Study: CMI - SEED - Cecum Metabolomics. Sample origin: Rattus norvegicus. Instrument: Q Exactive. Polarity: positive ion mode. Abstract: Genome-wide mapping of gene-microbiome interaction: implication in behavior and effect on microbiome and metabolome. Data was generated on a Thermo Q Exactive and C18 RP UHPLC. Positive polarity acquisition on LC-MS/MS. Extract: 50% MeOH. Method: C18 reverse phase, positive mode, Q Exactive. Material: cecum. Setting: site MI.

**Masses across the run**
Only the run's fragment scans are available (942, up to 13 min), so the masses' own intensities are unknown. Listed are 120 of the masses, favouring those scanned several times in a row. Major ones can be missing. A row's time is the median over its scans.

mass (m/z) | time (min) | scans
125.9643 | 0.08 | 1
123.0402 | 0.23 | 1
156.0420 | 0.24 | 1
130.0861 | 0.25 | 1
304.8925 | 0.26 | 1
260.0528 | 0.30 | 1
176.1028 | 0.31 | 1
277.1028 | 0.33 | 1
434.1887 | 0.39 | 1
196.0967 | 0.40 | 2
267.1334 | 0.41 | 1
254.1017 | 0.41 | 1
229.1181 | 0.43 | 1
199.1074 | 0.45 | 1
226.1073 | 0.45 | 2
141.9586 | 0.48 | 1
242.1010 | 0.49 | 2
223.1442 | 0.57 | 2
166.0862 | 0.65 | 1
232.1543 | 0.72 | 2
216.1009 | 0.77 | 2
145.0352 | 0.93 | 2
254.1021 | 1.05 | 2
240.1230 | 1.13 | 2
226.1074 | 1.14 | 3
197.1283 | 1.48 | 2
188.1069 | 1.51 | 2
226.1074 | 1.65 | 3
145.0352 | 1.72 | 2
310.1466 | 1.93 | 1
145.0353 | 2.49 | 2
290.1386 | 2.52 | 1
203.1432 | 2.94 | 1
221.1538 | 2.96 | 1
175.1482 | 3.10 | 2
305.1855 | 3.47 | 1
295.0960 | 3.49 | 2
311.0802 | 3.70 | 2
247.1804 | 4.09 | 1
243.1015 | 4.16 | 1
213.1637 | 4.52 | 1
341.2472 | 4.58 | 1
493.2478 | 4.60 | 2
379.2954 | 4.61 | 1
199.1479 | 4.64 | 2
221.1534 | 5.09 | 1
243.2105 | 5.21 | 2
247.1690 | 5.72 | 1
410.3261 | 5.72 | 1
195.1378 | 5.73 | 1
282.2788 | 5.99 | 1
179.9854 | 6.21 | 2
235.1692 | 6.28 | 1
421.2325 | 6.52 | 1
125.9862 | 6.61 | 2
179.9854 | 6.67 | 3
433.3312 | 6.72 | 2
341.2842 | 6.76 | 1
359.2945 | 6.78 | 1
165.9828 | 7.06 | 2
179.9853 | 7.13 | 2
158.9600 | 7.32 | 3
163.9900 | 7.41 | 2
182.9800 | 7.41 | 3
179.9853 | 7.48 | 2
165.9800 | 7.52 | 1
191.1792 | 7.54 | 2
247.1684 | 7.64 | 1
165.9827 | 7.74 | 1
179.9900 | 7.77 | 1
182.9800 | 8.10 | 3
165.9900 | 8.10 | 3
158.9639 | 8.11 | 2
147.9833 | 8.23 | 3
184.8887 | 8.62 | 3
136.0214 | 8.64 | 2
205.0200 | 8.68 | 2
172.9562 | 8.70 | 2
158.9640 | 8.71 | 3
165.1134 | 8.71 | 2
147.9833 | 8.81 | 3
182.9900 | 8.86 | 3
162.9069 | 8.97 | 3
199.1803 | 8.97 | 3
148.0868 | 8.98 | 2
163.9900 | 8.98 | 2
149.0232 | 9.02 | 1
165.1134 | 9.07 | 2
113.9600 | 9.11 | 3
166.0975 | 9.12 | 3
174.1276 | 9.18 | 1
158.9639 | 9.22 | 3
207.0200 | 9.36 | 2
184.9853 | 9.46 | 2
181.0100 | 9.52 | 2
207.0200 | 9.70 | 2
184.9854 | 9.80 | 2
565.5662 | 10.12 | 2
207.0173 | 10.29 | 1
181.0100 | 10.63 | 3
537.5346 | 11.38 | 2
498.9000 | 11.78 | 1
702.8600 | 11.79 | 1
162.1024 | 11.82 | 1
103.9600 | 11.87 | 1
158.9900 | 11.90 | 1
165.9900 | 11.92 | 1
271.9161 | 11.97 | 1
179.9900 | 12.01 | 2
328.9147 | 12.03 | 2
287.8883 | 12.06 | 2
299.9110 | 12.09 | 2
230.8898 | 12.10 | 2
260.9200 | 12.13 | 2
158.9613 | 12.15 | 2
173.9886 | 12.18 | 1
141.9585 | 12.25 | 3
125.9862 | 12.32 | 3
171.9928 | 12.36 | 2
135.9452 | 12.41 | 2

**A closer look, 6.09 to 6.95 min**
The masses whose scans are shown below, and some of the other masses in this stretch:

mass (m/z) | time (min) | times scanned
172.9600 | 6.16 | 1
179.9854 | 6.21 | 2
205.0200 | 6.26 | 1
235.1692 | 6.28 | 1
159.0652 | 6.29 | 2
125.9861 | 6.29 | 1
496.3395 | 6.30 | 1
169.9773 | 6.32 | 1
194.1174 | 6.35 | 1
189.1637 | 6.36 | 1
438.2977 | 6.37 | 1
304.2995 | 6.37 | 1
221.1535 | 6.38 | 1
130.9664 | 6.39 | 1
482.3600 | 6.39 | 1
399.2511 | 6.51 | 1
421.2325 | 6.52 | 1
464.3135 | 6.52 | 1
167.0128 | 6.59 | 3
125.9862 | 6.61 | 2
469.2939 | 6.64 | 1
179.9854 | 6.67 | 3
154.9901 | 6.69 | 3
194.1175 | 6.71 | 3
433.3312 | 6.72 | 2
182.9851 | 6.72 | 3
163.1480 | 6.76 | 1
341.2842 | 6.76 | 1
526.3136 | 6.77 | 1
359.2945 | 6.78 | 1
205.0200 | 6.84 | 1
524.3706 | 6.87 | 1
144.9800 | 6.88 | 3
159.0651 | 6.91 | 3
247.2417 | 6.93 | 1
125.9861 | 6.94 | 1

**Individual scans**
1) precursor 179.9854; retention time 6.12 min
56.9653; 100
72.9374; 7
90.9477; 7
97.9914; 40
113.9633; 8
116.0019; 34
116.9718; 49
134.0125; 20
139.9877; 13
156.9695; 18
Likely inorganic or metal-containing ion. (p = 0.80)

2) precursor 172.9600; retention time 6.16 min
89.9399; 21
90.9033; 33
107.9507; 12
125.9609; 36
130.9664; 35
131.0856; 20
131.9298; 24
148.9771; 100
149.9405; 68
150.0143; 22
Likely inorganic or metal-containing ion. (p = 0.80)

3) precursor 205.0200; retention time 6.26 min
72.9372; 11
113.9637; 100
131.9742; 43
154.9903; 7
Likely inorganic or metal-containing ion. (p = 0.80)

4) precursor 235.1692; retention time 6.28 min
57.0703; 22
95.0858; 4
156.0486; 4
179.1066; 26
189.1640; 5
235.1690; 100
Tentatively 3,5-Ditert-butyl-4-hydroxybenzaldehyde, CC(C)(C)c1cc(C=O)cc(C(C)(C)C)c1O (C15H22O2, [M+H]+). (p = 0.66).
Annotated peaks:
  m/z 57.0703 C4H9+ (loss of C11H14O2)
  m/z 95.0858 C7H11+ (loss of C8H12O2)
  m/z 179.1066 C11H15O2+ (loss of C4H8)
  m/z 189.1640 C14H21+ (loss of CH2O2)
  m/z 235.1690 C15H23O2+ (precursor)
Structure candidates for C15H22O2 [M+H]+, most likely first:
  66% 3,5-Ditert-butyl-4-hydroxybenzaldehyde, CC(C)(C)c1cc(C=O)cc(C(C)(C)C)c1O
  6% 3,5-Di-tert-butylsalicylaldehyde, CC(C)(C)c1cc(C=O)c(O)c(C(C)(C)C)c1
  28% none of these

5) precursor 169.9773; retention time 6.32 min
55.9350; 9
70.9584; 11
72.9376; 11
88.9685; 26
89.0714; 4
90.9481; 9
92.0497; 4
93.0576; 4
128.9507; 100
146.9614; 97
Likely inorganic or metal-containing ion. (p = 0.80)

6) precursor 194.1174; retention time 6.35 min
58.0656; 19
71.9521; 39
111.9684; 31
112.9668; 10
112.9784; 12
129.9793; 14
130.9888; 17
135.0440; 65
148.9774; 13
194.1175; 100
C11H16NO2+; most likely C11H16NO2 as [M]+. No structure assigned.

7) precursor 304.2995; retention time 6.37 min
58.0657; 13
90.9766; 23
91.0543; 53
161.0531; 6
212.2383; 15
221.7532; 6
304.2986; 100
Likely Benzododecinium, CCCCCCCCCCCC[N+](C)(C)Cc1ccccc1 or a close isomer (C21H38N, [M]+). (p = 0.87). Likely class: Benzene and substituted derivatives. A better scan would help confirm this.
Annotated peaks:
  m/z 58.0657 C3H8N+
  m/z 91.0543 C7H7+
  m/z 304.2986 C21H38N+ (precursor)

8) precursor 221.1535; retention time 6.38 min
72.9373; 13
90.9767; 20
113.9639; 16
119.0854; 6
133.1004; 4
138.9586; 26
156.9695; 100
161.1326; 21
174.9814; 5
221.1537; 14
Ion formula probably C14H21O2+. Some main peaks are unassigned, so the spectrum may be mixed.

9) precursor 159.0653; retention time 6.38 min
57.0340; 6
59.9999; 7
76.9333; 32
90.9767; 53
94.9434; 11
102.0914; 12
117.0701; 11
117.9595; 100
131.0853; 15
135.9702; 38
Likely inorganic or metal-containing ion. A better scan would help confirm this. (p = 0.78)

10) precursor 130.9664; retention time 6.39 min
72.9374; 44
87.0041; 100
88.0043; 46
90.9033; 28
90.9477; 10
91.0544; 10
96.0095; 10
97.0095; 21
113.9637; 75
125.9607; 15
Likely inorganic or metal-containing ion. A better scan would help confirm this. (p = 0.78)

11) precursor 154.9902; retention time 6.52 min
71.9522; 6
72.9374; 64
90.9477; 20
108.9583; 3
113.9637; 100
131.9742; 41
Likely inorganic or metal-containing ion. (p = 0.80)

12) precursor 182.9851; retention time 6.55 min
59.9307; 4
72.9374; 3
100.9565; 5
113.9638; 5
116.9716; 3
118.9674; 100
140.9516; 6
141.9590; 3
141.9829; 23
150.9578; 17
Likely inorganic or metal-containing ion. (p = 0.80)

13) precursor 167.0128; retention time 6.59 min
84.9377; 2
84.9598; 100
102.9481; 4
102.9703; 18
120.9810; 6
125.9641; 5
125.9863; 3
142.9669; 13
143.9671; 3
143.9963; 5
Likely inorganic or metal-containing ion. (p = 0.80)

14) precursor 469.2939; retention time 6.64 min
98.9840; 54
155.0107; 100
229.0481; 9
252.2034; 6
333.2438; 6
Tentatively the lipid LPG O-16:1 (C22H45O8P, [M+H]+). (p = 0.69).
Annotated peaks:
  m/z 98.9840 H4O4P+
  m/z 155.0107 C3H8O5P+

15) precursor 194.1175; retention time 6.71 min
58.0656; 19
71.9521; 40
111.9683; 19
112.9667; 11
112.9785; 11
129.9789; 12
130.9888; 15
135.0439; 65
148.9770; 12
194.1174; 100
C11H16NO2+; most likely C11H16NO2 as [M]+. No structure assigned.

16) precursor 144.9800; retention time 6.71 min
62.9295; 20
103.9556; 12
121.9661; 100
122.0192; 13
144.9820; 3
Likely inorganic or metal-containing ion. (p = 0.80)

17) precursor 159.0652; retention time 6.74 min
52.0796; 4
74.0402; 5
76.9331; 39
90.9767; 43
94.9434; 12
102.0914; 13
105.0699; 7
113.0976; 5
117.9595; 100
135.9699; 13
Likely inorganic or metal-containing ion. A better scan would help confirm this. (p = 0.78)

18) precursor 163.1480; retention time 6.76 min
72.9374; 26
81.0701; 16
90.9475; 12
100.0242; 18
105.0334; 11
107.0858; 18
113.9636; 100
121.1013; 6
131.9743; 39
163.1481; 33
Ion formula probably C12H19+. Some main peaks are unassigned, so the spectrum may be mixed.

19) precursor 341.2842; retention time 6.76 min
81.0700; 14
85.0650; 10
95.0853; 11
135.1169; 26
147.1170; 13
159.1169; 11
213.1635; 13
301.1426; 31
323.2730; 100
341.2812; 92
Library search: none. No confident formula. Mass differences fit H2O to 323.2730. Low-mass fragments fit 159.1169 C12H15+, 147.1170 C11H15+, 135.1169 C10H15+, 95.0853 C7H11+, 85.0650 C5H9O+, 81.0700 C6H9+.

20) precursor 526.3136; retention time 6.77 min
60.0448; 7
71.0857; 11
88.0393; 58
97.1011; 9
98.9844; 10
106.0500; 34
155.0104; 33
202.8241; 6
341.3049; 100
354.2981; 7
Tentatively the lipid LPS 18:0 (C24H48NO9P, [M+H]+). (p = 0.66).
Annotated peaks:
  m/z 60.0448 C2H6NO+
  m/z 71.0857 C5H11+
  m/z 88.0393 C3H6NO2+
  m/z 97.1011 C7H13+
  m/z 98.9844 H4O4P+
  m/z 106.0500 C3H8NO3+
  m/z 155.0104 C3H8O5P+
  m/z 341.3049 C21H41O3+ (loss of C3H8NO6P)

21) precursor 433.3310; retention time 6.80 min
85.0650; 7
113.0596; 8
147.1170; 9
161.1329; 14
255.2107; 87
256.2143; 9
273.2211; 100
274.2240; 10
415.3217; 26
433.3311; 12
Tentatively Barbourgenin, CC1C2C(CC3C4CCC5CC(O)CCC5(C)C4CCC32C)OC12CCC(CO)CO2 or a related isomer (C27H44O4, [M+H]+). (p = 0.50).
Annotated peaks:
  m/z 85.0650 C5H9O+
  m/z 113.0596 C6H9O2+
  m/z 147.1170 C11H15+
  m/z 161.1329 C12H17+
  m/z 255.2107 C19H27+ (loss of C8H18O4)
  m/z 273.2211 C19H29O+ (loss of C8H16O3)
  m/z 415.3217 C27H43O3+ (loss of H2O)
  m/z 433.3311 C27H45O4+ (precursor)

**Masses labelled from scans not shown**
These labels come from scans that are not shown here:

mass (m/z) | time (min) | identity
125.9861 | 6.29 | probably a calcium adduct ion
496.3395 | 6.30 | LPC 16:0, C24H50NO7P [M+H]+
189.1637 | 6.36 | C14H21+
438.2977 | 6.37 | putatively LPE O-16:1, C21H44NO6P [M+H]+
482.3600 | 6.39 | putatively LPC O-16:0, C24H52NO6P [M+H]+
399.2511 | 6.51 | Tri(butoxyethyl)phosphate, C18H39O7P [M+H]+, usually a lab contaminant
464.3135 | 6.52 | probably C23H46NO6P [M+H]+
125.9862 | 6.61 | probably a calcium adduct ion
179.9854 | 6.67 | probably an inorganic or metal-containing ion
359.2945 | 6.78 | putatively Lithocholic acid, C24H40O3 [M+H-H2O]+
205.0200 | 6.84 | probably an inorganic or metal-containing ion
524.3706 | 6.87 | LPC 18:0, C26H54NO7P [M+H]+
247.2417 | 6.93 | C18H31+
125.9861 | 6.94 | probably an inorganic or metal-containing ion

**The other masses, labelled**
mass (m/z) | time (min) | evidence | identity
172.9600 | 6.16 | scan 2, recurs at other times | probably an inorganic or metal-containing ion (perhaps background, or a peak's tail)
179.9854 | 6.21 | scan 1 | probably an inorganic or metal-containing ion
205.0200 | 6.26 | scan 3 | probably an inorganic or metal-containing ion
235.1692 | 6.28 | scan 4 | tentatively 3,5-Ditert-butyl-4-hydroxybenzaldehyde, C15H22O2 [M+H]+, usually a lab contaminant
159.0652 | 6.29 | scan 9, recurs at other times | probably an inorganic or metal-containing ion (perhaps background, or a peak's tail)
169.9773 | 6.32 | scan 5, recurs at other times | probably an inorganic or metal-containing ion (perhaps background, or a peak's tail)
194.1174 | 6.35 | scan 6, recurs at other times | probably C11H16NO2 [M]+ (perhaps background, or a peak's tail)
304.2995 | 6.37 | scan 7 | likely Benzododecinium or an isomer, C21H38N [M]+, usually a lab contaminant
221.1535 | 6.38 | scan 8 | tentatively C14H21O2+ (the spectrum may be mixed)
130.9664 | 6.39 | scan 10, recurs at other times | probably an inorganic or metal-containing ion (perhaps background, or a peak's tail)
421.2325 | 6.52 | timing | probably [M+Na]+ of the molecule that gives 399.2511 (Tri(butoxyethyl)phosphate), usually a lab contaminant
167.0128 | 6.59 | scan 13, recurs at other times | probably an inorganic or metal-containing ion (perhaps background, or a peak's tail)
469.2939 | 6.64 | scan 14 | tentatively LPG O-16:1, C22H45O8P [M+H]+
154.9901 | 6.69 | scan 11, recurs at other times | probably an inorganic or metal-containing ion (perhaps background, or a peak's tail)
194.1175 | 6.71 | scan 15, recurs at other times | probably C11H16NO2 [M]+ (perhaps background, or a peak's tail)
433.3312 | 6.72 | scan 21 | tentatively Barbourgenin or an isomer, C27H44O4 [M+H]+
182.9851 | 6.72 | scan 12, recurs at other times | probably an inorganic or metal-containing ion (perhaps background, or a peak's tail)
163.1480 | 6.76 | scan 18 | tentatively C12H19+ (the spectrum may be mixed)
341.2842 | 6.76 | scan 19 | unassigned
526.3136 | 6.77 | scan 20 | tentatively LPS 18:0, C24H48NO9P [M+H]+
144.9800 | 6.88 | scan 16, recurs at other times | probably an inorganic or metal-containing ion (perhaps background, or a peak's tail)
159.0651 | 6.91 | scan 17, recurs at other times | probably an inorganic or metal-containing ion (perhaps background, or a peak's tail)

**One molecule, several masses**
- At 6.51 min, 2 masses probably come from one molecule, Tri(butoxyethyl)phosphate (C18H39O7P), usually a lab contaminant: 399.2511 [M+H]+ and 421.2325 [M+Na]+.